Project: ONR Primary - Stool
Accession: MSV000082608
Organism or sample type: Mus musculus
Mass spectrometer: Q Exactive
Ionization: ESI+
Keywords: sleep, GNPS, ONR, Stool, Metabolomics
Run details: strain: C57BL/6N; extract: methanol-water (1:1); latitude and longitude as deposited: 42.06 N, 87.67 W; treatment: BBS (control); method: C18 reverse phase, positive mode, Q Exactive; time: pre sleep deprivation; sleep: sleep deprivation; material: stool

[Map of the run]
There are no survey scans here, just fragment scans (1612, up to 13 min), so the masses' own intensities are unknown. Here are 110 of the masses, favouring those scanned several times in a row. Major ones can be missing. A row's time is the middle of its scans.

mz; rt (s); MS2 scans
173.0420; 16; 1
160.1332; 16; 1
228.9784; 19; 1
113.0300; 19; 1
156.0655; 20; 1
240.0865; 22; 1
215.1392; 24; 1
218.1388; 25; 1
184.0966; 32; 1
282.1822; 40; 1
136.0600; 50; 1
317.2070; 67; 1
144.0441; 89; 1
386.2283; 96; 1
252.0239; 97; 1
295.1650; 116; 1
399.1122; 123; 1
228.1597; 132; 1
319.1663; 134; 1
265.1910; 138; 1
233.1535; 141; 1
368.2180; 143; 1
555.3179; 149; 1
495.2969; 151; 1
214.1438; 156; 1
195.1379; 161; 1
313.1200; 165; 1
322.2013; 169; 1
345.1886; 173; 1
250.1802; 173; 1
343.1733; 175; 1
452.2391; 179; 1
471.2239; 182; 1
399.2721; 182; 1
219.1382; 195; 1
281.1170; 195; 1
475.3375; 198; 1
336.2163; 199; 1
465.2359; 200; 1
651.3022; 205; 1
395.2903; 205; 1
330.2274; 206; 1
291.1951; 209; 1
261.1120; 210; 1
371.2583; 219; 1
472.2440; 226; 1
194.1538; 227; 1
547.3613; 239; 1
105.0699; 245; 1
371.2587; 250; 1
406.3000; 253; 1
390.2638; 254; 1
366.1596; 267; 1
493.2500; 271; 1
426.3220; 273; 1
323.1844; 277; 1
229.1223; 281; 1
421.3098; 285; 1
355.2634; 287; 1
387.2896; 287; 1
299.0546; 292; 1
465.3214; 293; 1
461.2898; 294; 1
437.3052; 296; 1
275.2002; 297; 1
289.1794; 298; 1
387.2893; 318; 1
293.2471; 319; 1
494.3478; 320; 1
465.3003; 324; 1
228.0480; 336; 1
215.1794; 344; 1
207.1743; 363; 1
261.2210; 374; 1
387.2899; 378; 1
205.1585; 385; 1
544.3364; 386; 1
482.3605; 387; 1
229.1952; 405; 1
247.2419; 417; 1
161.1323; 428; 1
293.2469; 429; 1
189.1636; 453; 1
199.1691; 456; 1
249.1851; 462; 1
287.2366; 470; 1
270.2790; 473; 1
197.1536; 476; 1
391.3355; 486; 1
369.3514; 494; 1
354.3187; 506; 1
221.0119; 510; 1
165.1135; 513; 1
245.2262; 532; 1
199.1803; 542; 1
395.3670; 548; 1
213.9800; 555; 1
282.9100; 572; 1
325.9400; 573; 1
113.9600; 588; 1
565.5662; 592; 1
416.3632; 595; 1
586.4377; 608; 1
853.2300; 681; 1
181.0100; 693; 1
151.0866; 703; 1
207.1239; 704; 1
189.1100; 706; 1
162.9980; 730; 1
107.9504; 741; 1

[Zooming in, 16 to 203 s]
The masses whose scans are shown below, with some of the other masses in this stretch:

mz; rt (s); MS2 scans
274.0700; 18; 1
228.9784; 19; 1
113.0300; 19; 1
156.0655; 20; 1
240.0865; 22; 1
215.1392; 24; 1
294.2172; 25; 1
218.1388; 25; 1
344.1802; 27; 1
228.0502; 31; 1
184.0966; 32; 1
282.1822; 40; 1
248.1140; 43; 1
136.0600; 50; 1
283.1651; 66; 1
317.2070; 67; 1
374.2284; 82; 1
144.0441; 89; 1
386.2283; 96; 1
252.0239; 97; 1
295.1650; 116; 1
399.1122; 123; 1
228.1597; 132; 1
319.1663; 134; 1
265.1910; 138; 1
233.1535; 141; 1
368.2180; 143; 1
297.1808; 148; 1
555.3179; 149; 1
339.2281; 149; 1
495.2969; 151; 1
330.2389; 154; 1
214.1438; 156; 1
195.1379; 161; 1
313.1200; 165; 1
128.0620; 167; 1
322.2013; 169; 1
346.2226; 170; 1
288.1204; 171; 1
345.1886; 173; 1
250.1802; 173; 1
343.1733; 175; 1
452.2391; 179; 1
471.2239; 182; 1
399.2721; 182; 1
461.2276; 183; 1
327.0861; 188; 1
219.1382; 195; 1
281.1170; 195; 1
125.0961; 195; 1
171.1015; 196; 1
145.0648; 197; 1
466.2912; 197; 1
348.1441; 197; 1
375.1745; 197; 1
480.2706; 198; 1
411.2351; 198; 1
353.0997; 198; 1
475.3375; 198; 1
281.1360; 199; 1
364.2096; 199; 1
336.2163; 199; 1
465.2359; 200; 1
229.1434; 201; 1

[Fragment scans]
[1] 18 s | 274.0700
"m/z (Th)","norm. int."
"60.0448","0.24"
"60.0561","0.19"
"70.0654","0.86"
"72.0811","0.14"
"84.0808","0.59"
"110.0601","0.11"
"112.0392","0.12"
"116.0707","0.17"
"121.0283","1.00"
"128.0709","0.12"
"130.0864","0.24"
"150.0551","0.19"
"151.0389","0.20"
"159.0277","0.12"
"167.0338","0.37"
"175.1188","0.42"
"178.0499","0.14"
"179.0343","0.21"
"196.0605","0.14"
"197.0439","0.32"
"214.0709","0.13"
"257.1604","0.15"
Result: Small ions: 130.0864 C6H12NO2+, 128.0709 C6H10NO2+, 116.0707 C5H10NO2+, 112.0392 C5H6NO2+, 110.0601 C6H8NO+, 84.0808 C5H10N+, 72.0811 C4H10N+, 70.0654 C4H8N+, 60.0448 C2H6NO+. Often a marker: 84.0808 (lysine or pipecolate immonium), 70.0654 (proline immonium); isomers are possible. Candidate ion formulas, none certain: C14H12NO5+, score 0.29. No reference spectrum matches.

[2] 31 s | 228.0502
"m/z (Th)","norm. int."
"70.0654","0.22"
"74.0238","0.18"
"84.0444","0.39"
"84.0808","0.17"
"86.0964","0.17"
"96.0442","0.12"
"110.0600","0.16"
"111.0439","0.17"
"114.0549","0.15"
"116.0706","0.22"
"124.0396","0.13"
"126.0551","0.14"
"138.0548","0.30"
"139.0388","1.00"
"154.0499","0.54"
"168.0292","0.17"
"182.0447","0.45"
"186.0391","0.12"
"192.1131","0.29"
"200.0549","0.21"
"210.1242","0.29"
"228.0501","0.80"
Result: Ion formula probably C9H10NO6+. Estimated probability 0.76.
Peak assignments: 228.0501 C9H10NO6+ precursor; 200.0549 C8H10NO5+ (CO lost); 186.0391 C7H8NO5+ (C2H2O lost); 182.0447 C8H8NO4+ (CH2O2 lost); 168.0292 C7H6NO4+ (C2H4O2 lost); 154.0499 C7H8NO3+ (C2H2O3 lost); 139.0388 C7H7O3+ (C2H3NO3 lost); 138.0548 C7H8NO2+ (C2H2O4 lost); 126.0551 C6H8NO2+ (C3H2O4 lost); 124.0396 C6H6NO2+ (C3H4O4 lost); 114.0549 C5H8NO2+ (C4H2O4 lost); 111.0439 C6H7O2+ (C3H3NO4 lost); 110.0600 C6H8NO+ (C3H2O5 lost); 96.0442 C5H6NO+ (C4H4O5 lost); 84.0444 C4H6NO+ (C5H4O5 lost); 74.0238 C2H4NO2+ (C7H6O4 lost)

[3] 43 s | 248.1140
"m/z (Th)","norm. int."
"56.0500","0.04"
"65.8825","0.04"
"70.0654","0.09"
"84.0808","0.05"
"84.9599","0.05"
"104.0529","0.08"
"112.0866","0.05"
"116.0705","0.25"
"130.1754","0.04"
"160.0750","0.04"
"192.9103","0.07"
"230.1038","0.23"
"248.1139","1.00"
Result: Ion formula probably C11H14N5O2+. Estimated probability 0.70.
Peak assignments: 248.1139 C11H14N5O2+ precursor; 230.1038 C11H12N5O+ (H2O lost); 116.0705 C5H10NO2+ (C6H4N4 lost); 112.0866 C5H10N3+ (C6H4N2O2 lost); 84.0808 C5H10N+ (C6H4N4O2 lost); 70.0654 C4H8N+ (C7H6N4O2 lost); 56.0500 C3H6N+ (C8H8N4O2 lost)

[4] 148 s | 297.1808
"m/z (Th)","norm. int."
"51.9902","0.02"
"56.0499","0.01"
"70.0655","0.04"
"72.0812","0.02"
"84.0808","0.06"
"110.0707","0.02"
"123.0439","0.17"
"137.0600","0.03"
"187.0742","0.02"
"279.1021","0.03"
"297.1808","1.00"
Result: Composition C15H25N2O4+; not identified further. Estimated probability 0.99.
Peak assignments: 297.1808 C15H25N2O4+ precursor; 137.0600 C8H9O2+ (C7H16N2O2 lost); 123.0439 C7H7O2+ (C8H18N2O2 lost); 84.0808 C5H10N+; 72.0812 C4H10N+; 70.0655 C4H8N+; 56.0499 C3H6N+

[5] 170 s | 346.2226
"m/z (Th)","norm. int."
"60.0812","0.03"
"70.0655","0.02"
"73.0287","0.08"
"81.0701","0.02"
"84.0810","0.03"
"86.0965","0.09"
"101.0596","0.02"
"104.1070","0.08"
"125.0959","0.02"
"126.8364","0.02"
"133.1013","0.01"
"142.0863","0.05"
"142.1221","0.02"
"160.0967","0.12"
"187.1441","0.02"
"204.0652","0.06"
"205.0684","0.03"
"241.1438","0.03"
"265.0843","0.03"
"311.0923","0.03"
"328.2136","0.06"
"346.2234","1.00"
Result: Ion formula probably C17H32NO6+. Another ion of the same compound would help confirm this. Estimated probability 0.73.
Peak assignments: 346.2234 C17H32NO6+ precursor; 241.1438 C13H21O4+ (C4H11NO2 lost); 160.0967 C7H14NO3+ (C10H18O3 lost); 142.1221 C8H16NO+; 142.0863 C7H12NO2+; 133.1013 C10H13+; 125.0959 C8H13O+; 104.1070 C5H14NO+; 101.0596 C5H9O2+; 86.0965 C5H12N+; 84.0810 C5H10N+; 81.0701 C6H9+; 73.0287 C3H5O2+; 70.0655 C4H8N+; 60.0812 C3H10N+

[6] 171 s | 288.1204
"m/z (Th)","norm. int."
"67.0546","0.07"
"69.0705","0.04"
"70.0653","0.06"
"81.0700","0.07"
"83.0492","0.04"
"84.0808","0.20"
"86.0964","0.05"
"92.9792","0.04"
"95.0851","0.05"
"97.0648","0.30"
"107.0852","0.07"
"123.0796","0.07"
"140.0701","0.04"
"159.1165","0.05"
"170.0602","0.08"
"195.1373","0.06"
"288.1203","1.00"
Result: Composition C14H19NNaO4+; not identified further. Another ion of the same compound would help confirm this. Estimated probability 0.97.
Peak assignments: 288.1203 C14H19NNaO4+ precursor; 195.1373 C12H19O2+ (C2NNaO2 lost); 170.0602 C11H8NO+; 159.1165 C12H15+ (C2H4NNaO4 lost); 140.0701 C7H10NO2+ (C7H9NaO2 lost); 123.0796 C8H11O+ (C6H8NNaO3 lost); 107.0852 C8H11+ (C6H8NNaO4 lost); 97.0648 C6H9O+ (C8H10NNaO3 lost); 95.0851 C7H11+ (C7H8NNaO4 lost); 86.0964 C5H12N+; 84.0808 C5H10N+; 83.0492 C5H7O+; 81.0700 C6H9+; 70.0653 C4H8N+; 69.0705 C5H9+; 67.0546 C5H7+

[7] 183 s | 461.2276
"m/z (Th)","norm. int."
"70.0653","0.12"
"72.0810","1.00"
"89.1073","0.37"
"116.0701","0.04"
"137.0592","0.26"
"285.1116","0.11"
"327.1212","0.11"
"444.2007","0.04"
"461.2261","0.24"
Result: Ion formula probably C24H33N2O7+. Another ion of the same compound would help confirm this. Estimated probability 0.64.
Peak assignments: 461.2261 C24H33N2O7+ precursor; 444.2007 C24H30NO7+ (NH3 lost); 285.1116 C17H17O4+ (C7H16N2O3 lost); 137.0592 C8H9O2+; 89.1073 C4H13N2+; 72.0810 C4H10N+; 70.0653 C4H8N+

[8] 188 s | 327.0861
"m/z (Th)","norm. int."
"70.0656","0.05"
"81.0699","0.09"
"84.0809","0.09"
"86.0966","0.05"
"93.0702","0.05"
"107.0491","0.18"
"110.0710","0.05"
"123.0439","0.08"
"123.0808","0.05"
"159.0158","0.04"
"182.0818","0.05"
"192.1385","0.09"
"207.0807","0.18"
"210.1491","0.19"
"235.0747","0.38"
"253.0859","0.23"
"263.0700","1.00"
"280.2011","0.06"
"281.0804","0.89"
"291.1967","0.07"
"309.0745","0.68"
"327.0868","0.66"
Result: Composition C18H15O6+; not identified further. Estimated probability 1.00.
Peak assignments: 327.0868 C18H15O6+ precursor; 309.0745 C18H13O5+ (H2O lost); 281.0804 C17H13O4+ (CH2O2 lost); 263.0700 C17H11O3+ (CH2O2 + H2O lost); 253.0859 C16H13O3+ (C2H2O3 lost); 235.0747 C16H11O2+ (C2H4O4 lost); 207.0807 C15H11O+ (C3H4O5 lost); 123.0439 C7H7O2+; 107.0491 C7H7O+; 93.0702 C7H9+; 81.0699 C6H9+

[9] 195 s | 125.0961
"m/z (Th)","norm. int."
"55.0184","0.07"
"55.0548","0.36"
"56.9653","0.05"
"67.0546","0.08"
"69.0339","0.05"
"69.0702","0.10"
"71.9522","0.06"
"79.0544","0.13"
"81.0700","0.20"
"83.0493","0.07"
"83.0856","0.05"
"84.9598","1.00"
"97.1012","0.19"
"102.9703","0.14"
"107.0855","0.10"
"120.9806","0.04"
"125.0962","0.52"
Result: Likely formula C8H12O ([M+H]+, ion C8H13O+).

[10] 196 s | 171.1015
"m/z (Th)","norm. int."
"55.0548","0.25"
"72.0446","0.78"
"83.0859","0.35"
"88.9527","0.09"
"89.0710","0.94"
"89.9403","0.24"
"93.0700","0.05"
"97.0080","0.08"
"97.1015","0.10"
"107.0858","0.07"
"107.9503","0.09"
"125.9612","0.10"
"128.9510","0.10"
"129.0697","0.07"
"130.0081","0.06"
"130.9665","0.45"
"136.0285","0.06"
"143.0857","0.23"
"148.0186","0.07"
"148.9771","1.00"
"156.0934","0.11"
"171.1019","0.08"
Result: Composition C9H15O3+; not identified further. Some main peaks are unassigned, so the spectrum may be mixed.

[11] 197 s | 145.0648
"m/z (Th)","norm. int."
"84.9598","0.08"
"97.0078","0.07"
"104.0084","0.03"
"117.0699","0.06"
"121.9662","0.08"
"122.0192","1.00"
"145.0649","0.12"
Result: Composition C10H9O+; not identified further. Possibly formed in the source. Some main peaks are unassigned, so the spectrum may be mixed.

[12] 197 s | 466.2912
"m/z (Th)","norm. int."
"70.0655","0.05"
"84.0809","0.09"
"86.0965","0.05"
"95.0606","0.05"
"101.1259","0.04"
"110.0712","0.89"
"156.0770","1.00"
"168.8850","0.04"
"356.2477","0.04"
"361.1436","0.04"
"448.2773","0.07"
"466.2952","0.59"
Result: Candidate ion formulas, none certain: C24H40N3O6+, score 0.85. If right, neutral C24H39N3O6, [M+H]+. Assuming C24H40N3O6+: assigned ions: 156.0770 C6H10N3O2+, 110.0712 C5H8N3+, 95.0606 C5H7N2+, 86.0965 C5H12N+, 84.0809 C5H10N+, 70.0655 C4H8N+. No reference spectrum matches.

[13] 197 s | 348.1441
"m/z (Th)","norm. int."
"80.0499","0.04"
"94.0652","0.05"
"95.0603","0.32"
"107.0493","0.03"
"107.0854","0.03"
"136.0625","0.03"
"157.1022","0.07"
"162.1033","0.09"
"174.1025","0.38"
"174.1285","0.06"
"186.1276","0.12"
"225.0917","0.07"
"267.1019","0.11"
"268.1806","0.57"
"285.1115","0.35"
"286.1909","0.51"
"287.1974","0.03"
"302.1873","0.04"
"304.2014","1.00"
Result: Composition C18H22NO6+; not identified further. This scan alone may not settle the call. Some main peaks are unassigned, so the spectrum may be mixed.

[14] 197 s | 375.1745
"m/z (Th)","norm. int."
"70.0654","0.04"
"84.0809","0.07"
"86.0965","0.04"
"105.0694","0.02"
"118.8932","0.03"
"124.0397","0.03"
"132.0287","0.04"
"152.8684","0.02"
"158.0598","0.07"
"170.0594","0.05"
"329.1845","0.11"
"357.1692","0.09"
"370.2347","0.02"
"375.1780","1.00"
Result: Small ions: 124.0397 C6H6NO2+, 105.0694 C8H9+, 86.0965 C5H12N+, 84.0809 C5H10N+, 70.0654 C4H8N+. Often a marker: 86.0965 (leucine or isoleucine immonium), 84.0809 (lysine or pipecolate immonium), 70.0654 (proline immonium); isomers are possible. No formula scored well. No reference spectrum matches.

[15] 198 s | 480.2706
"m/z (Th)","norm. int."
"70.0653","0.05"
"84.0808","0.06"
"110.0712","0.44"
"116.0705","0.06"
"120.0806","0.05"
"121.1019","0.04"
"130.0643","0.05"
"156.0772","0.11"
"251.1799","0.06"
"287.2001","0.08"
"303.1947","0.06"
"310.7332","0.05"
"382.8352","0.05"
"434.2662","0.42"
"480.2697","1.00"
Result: Ion formula probably C24H38N3O7+. Estimated probability 0.60.
Peak assignments: 480.2697 C24H38N3O7+ precursor; 434.2662 C23H36N3O5+ (CH2O2 lost); 303.1947 C19H27O3+ (C5H11N3O4 lost); 287.2001 C19H27O2+ (C5H11N3O5 lost); 251.1799 C19H23+; 156.0772 C6H10N3O2+; 130.0643 C9H8N+; 121.1019 C9H13+; 120.0806 C8H10N+; 116.0705 C5H10NO2+; 110.0712 C5H8N3+; 84.0808 C5H10N+; 70.0653 C4H8N+

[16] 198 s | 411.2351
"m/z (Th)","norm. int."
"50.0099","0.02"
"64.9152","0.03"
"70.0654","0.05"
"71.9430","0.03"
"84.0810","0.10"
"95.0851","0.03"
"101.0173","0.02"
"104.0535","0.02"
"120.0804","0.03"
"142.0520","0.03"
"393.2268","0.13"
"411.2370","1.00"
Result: Small ions: 120.0804 C8H10N+, 95.0851 C7H11+, 84.0810 C5H10N+, 70.0654 C4H8N+. Often a marker: 120.0804 (phenylalanine immonium), 84.0810 (lysine or pipecolate immonium), 70.0654 (proline immonium); isomers are possible. No formula scored well. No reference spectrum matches.

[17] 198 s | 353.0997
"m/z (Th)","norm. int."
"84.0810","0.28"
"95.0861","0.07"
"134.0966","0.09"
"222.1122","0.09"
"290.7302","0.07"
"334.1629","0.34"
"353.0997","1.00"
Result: Small ions: 134.0966 C9H12N+, 95.0861 C7H11+, 84.0810 C5H10N+. Often a marker: 84.0810 (lysine or pipecolate immonium); isomers are possible. No formula scored well. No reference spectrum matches.

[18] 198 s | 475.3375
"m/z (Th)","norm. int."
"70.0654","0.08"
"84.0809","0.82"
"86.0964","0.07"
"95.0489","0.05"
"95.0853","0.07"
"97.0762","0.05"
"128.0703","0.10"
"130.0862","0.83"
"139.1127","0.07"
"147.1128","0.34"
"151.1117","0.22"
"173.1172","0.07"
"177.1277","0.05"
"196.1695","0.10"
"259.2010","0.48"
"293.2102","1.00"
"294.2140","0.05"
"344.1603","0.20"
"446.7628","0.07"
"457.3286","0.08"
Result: Candidate ion formulas, none certain: C24H47N2O7+, score 0.79. If right, neutral C24H46N2O7, [M+H]+. Assuming C24H47N2O7+: peaks explained: 457.3286 C24H45N2O6+, 259.2010 C13H27N2O3+, 196.1695 C12H22NO+, 177.1277 C12H17O+, 173.1172 C9H17O3+, 151.1117 C10H15O+, 147.1128 C6H15N2O2+, 139.1127 C9H15O+, 130.0862 C6H12NO2+, 128.0703 C6H10NO2+, 97.0762 C5H9N2+, 95.0853 C7H11+, 95.0489 C6H7O+, 86.0964 C5H12N+, 84.0809 C5H10N+, 70.0654 C4H8N+. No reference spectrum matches.

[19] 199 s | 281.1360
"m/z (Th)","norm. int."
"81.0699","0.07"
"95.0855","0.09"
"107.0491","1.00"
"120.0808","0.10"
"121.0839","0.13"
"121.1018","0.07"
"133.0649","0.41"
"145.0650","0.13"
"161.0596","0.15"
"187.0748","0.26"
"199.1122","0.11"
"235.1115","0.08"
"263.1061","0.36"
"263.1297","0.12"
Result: Small ions: 121.1018 C9H13+, 120.0808 C8H10N+, 95.0855 C7H11+, 81.0699 C6H9+. No formula scored well. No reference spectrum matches.

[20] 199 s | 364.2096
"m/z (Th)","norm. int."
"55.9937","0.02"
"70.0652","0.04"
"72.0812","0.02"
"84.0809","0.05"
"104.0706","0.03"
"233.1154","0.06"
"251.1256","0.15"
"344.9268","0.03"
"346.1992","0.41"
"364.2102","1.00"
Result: Likely formula C18H31NO5 ([M+Na]+, ion C18H31NNaO5+). Estimated probability 0.79.
Peak assignments: 364.2102 C18H31NNaO5+ precursor; 346.1992 C18H29NNaO4+ (H2O lost); 251.1256 C12H20NaO4+ (C6H11NO lost); 233.1154 C12H18NaO3+ (C6H13NO2 lost); 104.0706 C4H10NO2+; 84.0809 C5H10N+; 72.0812 C4H10N+; 70.0652 C4H8N+

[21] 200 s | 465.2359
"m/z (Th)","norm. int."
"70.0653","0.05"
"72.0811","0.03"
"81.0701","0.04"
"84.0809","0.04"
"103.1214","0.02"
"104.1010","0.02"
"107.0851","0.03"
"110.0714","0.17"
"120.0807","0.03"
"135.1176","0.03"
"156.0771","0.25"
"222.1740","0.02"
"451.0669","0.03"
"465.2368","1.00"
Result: Ion formula probably C25H34N2NaO5+. Another ion of the same compound would help confirm this.

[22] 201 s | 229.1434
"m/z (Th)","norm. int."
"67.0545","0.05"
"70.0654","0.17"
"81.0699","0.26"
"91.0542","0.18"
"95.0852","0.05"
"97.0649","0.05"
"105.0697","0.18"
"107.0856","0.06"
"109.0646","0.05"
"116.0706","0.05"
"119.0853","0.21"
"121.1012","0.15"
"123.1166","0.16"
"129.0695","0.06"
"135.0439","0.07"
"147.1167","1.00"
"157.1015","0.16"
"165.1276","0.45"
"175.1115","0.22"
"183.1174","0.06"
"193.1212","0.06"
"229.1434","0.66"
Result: Mass differences fit 3 H2O to 175.1115, CH2O2 + H2O to 165.1276. Small ions: 165.1276 C11H17O+, 123.1166 C9H15+, 121.1012 C9H13+, 107.0856 C8H11+, 97.0649 C6H9O+, 95.0852 C7H11+, 81.0699 C6H9+, 70.0654 C4H8N+, 67.0545 C5H7+. Often a marker: 70.0654 (proline immonium); isomers are possible. No formula scored well. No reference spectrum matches.

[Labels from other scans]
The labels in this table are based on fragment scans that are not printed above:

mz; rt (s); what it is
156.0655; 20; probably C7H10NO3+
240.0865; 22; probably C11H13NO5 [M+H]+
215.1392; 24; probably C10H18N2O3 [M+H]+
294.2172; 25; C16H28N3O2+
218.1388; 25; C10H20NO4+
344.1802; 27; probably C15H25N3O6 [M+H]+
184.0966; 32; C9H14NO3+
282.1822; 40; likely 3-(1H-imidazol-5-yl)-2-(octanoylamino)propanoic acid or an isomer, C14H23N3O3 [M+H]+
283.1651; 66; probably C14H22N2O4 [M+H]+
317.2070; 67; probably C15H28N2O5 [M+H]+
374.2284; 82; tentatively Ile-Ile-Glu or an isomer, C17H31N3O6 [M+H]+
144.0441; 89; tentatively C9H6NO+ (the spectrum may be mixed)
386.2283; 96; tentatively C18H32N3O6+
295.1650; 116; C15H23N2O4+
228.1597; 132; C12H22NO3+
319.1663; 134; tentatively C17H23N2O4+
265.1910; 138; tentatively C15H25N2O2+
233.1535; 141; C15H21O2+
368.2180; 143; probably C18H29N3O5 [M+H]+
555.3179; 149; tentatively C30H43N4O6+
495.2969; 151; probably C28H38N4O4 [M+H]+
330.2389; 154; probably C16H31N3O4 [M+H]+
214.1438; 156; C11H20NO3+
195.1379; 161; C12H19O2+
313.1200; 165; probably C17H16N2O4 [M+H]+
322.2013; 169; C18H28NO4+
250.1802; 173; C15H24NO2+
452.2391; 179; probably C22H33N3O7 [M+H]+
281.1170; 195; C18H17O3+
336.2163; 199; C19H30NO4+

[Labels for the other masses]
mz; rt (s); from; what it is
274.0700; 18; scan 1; not assigned
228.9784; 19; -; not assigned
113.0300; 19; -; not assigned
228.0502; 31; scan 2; tentatively C9H10NO6+
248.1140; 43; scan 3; tentatively C11H14N5O2+
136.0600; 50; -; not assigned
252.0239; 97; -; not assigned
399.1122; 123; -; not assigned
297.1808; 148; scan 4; C15H25N2O4+
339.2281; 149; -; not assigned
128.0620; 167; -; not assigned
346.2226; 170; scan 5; tentatively C17H32NO6+
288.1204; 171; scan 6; probably C14H19NNaO4+
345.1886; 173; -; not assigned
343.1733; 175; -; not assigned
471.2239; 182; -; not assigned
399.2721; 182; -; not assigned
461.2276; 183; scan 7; tentatively C24H33N2O7+
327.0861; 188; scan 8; C18H15O6+
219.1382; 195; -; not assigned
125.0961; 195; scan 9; probably C8H12O [M+H]+
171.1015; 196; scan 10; probably C9H15O3+ (the spectrum may be mixed)
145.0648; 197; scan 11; probably C10H9O+ (the spectrum may be mixed)
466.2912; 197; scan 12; not assigned
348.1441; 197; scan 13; probably C18H22NO6+ (the spectrum may be mixed)
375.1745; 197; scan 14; not assigned
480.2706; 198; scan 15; tentatively C24H38N3O7+
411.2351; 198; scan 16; not assigned
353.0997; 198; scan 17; not assigned
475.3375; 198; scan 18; not assigned
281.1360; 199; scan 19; not assigned
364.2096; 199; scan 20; probably C18H31NO5 [M+Na]+
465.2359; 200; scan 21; tentatively C25H34N2NaO5+
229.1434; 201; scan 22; not assigned